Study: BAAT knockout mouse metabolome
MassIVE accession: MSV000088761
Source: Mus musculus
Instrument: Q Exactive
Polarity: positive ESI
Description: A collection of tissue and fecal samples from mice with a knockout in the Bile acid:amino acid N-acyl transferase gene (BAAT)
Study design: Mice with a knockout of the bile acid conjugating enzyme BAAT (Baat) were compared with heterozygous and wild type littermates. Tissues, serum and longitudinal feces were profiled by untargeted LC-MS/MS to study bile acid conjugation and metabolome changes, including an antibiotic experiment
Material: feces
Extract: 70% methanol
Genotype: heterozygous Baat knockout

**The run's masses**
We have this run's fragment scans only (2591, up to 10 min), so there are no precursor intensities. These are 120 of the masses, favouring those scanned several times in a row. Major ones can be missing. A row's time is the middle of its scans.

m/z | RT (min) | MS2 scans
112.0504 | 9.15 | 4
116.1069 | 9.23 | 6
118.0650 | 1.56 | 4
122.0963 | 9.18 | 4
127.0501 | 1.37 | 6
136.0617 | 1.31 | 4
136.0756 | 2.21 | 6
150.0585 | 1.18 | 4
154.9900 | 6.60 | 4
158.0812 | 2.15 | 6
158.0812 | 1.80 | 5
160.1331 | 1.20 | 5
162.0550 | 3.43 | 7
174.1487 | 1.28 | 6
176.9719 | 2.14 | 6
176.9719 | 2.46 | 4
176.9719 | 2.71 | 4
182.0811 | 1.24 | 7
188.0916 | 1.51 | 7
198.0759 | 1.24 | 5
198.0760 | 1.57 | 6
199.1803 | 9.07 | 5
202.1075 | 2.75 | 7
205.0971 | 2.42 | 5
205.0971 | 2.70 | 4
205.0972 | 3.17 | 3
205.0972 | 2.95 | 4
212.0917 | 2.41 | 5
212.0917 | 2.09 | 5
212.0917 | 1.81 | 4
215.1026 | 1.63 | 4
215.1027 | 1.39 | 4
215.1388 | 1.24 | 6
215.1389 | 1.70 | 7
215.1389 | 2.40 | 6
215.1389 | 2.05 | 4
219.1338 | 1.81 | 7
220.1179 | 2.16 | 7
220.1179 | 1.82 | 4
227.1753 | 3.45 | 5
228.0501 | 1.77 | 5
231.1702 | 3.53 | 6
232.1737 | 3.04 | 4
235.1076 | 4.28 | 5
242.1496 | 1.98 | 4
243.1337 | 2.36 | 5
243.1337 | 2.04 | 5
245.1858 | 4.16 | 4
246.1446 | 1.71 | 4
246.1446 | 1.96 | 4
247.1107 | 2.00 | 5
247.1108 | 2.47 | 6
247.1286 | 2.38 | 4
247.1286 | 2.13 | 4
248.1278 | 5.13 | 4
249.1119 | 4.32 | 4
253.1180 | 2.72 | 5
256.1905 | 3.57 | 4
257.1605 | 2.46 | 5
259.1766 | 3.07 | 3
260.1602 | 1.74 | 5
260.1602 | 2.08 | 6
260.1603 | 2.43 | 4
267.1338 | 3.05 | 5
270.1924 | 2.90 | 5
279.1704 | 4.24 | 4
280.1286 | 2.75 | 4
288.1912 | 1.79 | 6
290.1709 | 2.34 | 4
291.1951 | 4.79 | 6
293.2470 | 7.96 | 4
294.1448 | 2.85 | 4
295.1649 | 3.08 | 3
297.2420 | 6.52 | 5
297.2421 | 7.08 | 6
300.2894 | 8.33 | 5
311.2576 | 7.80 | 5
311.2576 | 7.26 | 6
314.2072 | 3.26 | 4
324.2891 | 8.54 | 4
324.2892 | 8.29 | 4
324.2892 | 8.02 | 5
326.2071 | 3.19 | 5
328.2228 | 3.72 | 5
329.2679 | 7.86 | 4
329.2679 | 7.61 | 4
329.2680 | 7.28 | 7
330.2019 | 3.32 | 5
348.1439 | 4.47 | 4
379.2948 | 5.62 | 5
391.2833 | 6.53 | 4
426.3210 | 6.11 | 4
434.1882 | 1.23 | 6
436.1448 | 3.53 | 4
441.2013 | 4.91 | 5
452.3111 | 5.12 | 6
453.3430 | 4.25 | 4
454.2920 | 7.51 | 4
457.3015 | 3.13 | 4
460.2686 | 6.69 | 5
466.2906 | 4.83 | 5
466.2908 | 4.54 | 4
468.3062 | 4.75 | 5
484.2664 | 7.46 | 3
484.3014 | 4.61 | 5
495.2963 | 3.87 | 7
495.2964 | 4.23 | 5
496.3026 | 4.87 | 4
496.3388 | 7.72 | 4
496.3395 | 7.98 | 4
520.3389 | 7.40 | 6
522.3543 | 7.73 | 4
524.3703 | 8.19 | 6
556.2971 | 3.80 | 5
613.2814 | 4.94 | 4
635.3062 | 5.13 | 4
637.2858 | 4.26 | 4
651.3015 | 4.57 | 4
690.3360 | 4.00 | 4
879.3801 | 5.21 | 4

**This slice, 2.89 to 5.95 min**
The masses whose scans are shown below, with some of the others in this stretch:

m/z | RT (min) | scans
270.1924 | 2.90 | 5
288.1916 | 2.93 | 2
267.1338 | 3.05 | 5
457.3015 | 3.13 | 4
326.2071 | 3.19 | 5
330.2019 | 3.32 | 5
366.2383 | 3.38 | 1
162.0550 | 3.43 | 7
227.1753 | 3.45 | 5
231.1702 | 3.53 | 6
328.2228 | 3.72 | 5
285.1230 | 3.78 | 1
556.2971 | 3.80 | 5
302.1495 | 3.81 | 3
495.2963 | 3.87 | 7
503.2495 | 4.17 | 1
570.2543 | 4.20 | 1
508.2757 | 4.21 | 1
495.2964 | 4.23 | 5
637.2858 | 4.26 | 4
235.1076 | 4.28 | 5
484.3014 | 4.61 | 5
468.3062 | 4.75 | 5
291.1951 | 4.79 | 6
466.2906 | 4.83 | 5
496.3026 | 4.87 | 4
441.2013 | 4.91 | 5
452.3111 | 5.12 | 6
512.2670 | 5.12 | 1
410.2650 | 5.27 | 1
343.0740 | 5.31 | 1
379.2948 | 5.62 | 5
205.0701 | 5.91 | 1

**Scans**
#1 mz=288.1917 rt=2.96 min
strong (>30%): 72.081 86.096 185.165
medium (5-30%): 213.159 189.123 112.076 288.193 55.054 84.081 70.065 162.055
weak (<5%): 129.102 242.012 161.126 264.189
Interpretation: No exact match. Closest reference: ValylIsoleucine, CCC(C)C(NC(=O)C(N)C(C)C)C(=O)O ([M+H]+ 231.1703), shifted by +57.0215 (+C2H3NO). Formula C13H25N3O4, [M+H]+. Treat the relationship as a lead only.
Assigned peaks: 55.054 C4H7+ | 70.065 C4H8N+ | 72.081 C4H10N+ | 84.081 C5H10N+ | 86.096 C5H12N+ | 112.076 C6H10NO+ (C7H16N2O3 lost) | 129.102 C6H13N2O+ (C7H13NO3 lost) | 185.165 C10H21N2O+ (C3H5NO3 lost) | 189.123 C8H17N2O3+ (C5H9NO lost) | 288.193 precursor

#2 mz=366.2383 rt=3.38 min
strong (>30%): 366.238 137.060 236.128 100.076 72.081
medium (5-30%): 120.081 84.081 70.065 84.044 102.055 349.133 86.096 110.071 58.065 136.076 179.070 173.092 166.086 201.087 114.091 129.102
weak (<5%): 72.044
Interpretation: Ion C19H32N3O4+, likely [M+H]+ of C19H31N3O4; structure open.
Assigned peaks: 58.065 C3H8N+ | 70.065 C4H8N+ | 72.044 C3H6NO+ | 72.081 C4H10N+ | 84.044 C4H6NO+ | 84.081 C5H10N+ | 86.096 C5H12N+ | 100.076 C5H10NO+ | 102.055 C4H8NO2+ | 110.071 C5H8N3+ | 114.091 C6H12NO+ | 120.081 C8H10N+ | 129.102 C6H13N2O+ | 136.076 C8H10NO+ | 137.060 C8H9O2+ | 166.086 C9H12NO2+ | 173.092 C7H13N2O3+ (C12H19NO lost) | 179.070 C10H11O3+ (C9H21N3O lost) | 201.087 C8H13N2O4+ (C11H19N lost) | 236.128 C13H18NO3+ (C6H14N2O lost) | 366.238 precursor
Structure candidates for C19H31N3O4 [M+H]+, most likely first: COc1cc(CCC(=O)NCCCNCCCCNC(C)=O)ccc1O (in silico) 0.07 | COc1cc(CCC(=O)NCCCCNCCCNC(C)=O)ccc1O (in silico) 0.06 | other 0.87

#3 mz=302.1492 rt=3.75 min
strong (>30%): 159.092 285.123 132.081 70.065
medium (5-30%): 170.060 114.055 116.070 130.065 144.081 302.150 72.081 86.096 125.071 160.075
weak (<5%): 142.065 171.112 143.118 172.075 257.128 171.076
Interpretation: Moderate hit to trp-pro, C1CC(C(=O)O)N(C(=O)C(N)Cc2c[nH]c3ccccc23)C1; C16H19N3O3 as [M+H]+. The formula is firmer than the structure.
Assigned peaks: 132.081 C9H10N+ (C7H10N2O3 lost) | 144.081 C10H10N+ (C6H10N2O3 lost) | 159.092 C10H11N2+ (C6H9NO3 lost) | 170.060 C11H8NO+ (C5H12N2O2 lost) | 257.128 C15H17N2O2+ (CH3NO lost) | 285.123 C16H17N2O3+ (NH3 lost) | 302.150 precursor

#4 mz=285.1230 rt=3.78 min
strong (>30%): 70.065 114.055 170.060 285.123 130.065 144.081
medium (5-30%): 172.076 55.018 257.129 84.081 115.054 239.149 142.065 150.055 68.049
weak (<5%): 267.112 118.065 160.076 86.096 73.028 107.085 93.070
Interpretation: Appears at about the same time as scan 3, and the two masses fit one molecule, C16H19N3O3, as [M+H]+ there and [M+H-NH3]+ here. So this ion is probably C16H17N2O3+.
Assigned peaks: 55.018 C3H3O+ | 68.049 C4H6N+ | 70.065 C4H8N+ | 84.081 C5H10N+ | 114.055 C5H8NO2+ (C11H9NO lost) | 115.054 C9H7+ (C7H10N2O3 lost) | 118.065 C8H8N+ (C8H9NO3 lost) | 130.065 C9H8N+ (C7H9NO3 lost) | 142.065 C10H8N+ (C6H9NO3 lost) | 144.081 C10H10N+ (C6H7NO3 lost) | 150.055 C8H8NO2+ (C8H9NO lost) | 160.076 C10H10NO+ (C6H7NO2 lost) | 170.060 C11H8NO+ (C5H9NO2 lost) | 172.076 C11H10NO+ (C5H7NO2 lost) | 267.112 C16H15N2O2+ (H2O lost) | 285.123 precursor

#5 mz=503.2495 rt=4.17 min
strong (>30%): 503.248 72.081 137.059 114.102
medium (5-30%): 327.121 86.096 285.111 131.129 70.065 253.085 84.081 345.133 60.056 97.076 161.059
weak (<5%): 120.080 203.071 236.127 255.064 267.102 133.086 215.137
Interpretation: Ion C25H35N4O7+, likely [M+H]+ of C25H34N4O7; structure open.
Assigned peaks: 70.065 C4H8N+ | 72.081 C4H10N+ | 84.081 C5H10N+ | 86.096 C5H12N+ | 97.076 C5H9N2+ | 114.102 C5H12N3+ | 120.080 C8H10N+ | 131.129 C5H15N4+ | 137.059 C8H9O2+ | 161.059 C10H9O2+ | 203.071 C12H11O3+ | 253.085 C14H11N3O2+• | 267.102 C17H15O3+ | 285.111 C17H17O4+ | 327.121 C19H19O5+ (C6H16N4O2 lost) | 345.133 C19H21O6+ (C6H14N4O lost) | 503.248 precursor

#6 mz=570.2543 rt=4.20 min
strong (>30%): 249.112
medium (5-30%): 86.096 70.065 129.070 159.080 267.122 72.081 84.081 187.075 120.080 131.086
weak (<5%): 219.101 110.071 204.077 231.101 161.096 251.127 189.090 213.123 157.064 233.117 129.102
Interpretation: The ion is C27H40NO12+.
Assigned peaks: 129.070 C10H9+ | 131.086 C10H11+ | 159.080 C11H11O+ | 161.096 C11H13O+ | 187.075 C12H11O2+ | 189.090 C12H13O2+ | 219.101 C13H15O3+ | 231.101 C14H15O3+ | 249.112 C14H17O4+ | 251.127 C14H19O4+ | 267.122 C14H19O5+

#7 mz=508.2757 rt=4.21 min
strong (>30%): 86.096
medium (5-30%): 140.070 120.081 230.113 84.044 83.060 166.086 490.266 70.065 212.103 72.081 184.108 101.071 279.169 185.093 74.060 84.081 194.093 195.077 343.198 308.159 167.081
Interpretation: Ion C24H38N5O7+, likely [M+H]+ of C24H37N5O7; structure open. Class: Polypeptides.
Assigned peaks: 70.065 C4H8N+ | 72.081 C4H10N+ | 74.060 C3H8NO+ | 83.060 C4H7N2+ | 84.044 C4H6NO+ | 84.081 C5H10N+ | 86.096 C5H12N+ | 101.071 C4H9N2O+ | 120.081 C8H10N+ | 140.070 C7H10NO2+ | 166.086 C9H12NO2+ | 167.081 C8H11N2O2+ | 184.108 C8H14N3O2+ | 185.093 C8H13N2O3+ | 194.093 C9H12N3O2+ | 195.077 C9H11N2O3+ | 212.103 C9H14N3O3+ | 230.113 C9H16N3O4+ | 279.169 C15H23N2O3+ | 308.159 C15H22N3O4+ | 343.198 C15H27N4O5+ (C9H11NO2 lost) | 490.266 C24H36N5O6+ (H2O lost)
Structure candidates for C24H37N5O7 [M+H]+, most likely first: CC(C)CC(NC(=O)C(NC(=O)C(N)CCC(N)=O)C(C)O)C(=O)NC(Cc1ccccc1)C(=O)O (in silico) 0.18 | other 0.82

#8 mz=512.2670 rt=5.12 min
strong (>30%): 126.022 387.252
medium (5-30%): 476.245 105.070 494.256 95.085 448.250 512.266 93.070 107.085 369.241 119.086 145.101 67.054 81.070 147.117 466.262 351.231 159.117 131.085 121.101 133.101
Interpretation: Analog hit: (((3a,4b,7a)-3,4,7-trihydroxy-24-oxocholan-24-yl)amino)ethanesulfonic acid | CC(CCC(=O)NCCS(=O)(=O)O)C1CCC2C3C(O)CC4C(O)C(O)CCC4(C)C3CCC12C | [M+H-2H2O]+ | delta +31.9898 | +O2. That gives C26H42NO7S+. Treat the relationship as a lead only.
Assigned peaks: 67.054 C5H7+ | 81.070 C6H9+ | 93.070 C7H9+ | 95.085 C7H11+ | 105.070 C8H9+ | 107.085 C8H11+ | 119.086 C9H11+ | 121.101 C9H13+ | 126.022 C2H8NO3S+ | 131.085 C10H11+ | 133.101 C10H13+ | 145.101 C11H13+ | 147.117 C11H15+ | 159.117 C12H15+ | 351.231 C24H31O2+ | 369.241 C24H33O3+ | 512.266 precursor

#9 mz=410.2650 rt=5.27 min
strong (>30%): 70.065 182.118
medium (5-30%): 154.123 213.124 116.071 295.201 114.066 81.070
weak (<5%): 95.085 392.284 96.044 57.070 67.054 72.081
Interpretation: Ion C21H36N3O5+, likely [M+H]+ of C21H35N3O5; structure open. Class: Polypeptides.
Assigned peaks: 70.065 C4H8N+ | 81.070 C6H9+ | 114.066 C4H8N3O+ | 116.071 C5H10NO2+ | 154.123 C9H16NO+ | 182.118 C10H16NO2+ | 213.124 C10H17N2O3+ (C11H19NO2 lost) | 295.201 C16H27N2O3+ (C5H9NO2 lost)

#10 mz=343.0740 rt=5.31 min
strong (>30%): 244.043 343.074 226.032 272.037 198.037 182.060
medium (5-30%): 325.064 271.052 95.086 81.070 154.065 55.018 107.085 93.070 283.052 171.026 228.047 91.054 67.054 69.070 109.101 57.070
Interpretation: Ion C17H15N2O4S+, likely [M+H]+ of C17H14N2O4S; structure open.
Assigned peaks: 55.018 C3H3O+ | 67.054 C5H7+ | 69.070 C5H9+ | 81.070 C6H9+ | 91.054 C7H7+ | 93.070 C7H9+ | 154.065 C11H8N+ (C6H7NO4S lost) | 171.026 C11H7S+ (C6H8N2O4 lost) | 182.060 C12H8NO+ (C5H7NO3S lost) | 198.037 C12H8NS+ (C5H7NO4 lost) | 226.032 C13H8NOS+ (C4H7NO3 lost) | 228.047 C13H10NOS+ (C4H5NO3 lost) | 244.043 C13H10NO2S+ (C4H5NO2 lost) | 271.052 C14H11N2O2S+ (C3H4O2 lost) | 272.037 C14H10NO3S+ (C3H5NO lost) | 283.052 C15H11N2O2S+ (C2H4O2 lost) | 325.064 C17H13N2O3S+ (H2O lost) | 343.074 precursor

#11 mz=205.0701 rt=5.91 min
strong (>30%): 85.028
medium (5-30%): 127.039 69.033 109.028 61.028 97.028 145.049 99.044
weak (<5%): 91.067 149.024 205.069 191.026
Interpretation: The ion is C8H13O6+.
Assigned peaks: 61.028 C2H5O2+ (C6H8O4 lost) | 69.033 C4H5O+ (C4H8O5 lost) | 85.028 C4H5O2+ (C4H8O4 lost) | 97.028 C5H5O2+ (C3H8O4 lost) | 99.044 C5H7O2+ (C3H6O4 lost) | 109.028 C6H5O2+ | 127.039 C6H7O3+ (C2H6O3 lost) | 145.049 C6H9O4+ (C2H4O2 lost) | 205.069 precursor

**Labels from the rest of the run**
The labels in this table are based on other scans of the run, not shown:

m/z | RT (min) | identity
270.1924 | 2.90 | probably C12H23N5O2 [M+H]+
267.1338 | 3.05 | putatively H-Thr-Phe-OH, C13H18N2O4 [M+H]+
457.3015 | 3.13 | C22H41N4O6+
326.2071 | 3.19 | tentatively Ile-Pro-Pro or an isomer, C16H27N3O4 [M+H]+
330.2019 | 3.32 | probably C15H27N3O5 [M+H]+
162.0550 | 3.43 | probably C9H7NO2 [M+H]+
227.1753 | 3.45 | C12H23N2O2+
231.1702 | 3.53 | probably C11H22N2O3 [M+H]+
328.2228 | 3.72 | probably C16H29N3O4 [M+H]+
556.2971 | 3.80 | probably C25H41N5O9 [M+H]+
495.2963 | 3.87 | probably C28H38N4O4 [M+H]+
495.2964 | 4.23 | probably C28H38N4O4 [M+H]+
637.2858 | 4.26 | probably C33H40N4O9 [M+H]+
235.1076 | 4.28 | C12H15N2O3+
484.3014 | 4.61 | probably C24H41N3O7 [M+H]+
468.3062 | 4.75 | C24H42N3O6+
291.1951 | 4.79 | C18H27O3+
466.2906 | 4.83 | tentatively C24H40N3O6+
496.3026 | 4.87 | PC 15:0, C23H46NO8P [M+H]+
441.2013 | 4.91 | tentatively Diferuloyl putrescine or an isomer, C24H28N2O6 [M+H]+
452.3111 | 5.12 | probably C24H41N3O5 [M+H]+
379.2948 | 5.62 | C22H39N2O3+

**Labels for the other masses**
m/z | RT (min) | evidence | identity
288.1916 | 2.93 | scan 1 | probably C13H25N3O4 [M+H]+
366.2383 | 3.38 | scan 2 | probably C19H31N3O4 [M+H]+
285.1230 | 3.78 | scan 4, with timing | probably [M+H-NH3]+ of the molecule that gives 302.1495 (tentatively trp-pro or an isomer)
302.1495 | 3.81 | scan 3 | tentatively trp-pro or an isomer, C16H19N3O3 [M+H]+
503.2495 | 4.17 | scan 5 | probably C25H34N4O7 [M+H]+
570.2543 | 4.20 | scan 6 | C27H40NO12+
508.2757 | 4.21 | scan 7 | probably C24H37N5O7 [M+H]+
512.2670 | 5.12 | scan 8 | C26H42NO7S+
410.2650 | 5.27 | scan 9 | probably C21H35N3O5 [M+H]+
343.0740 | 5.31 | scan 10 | probably C17H14N2O4S [M+H]+
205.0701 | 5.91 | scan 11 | C8H13O6+

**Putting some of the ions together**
- At 3.81 min, 2 masses probably come from one molecule, tentatively trp-pro or an isomer (C16H19N3O3): 302.1495 [M+H]+ and 285.1230 [M+H-NH3]+.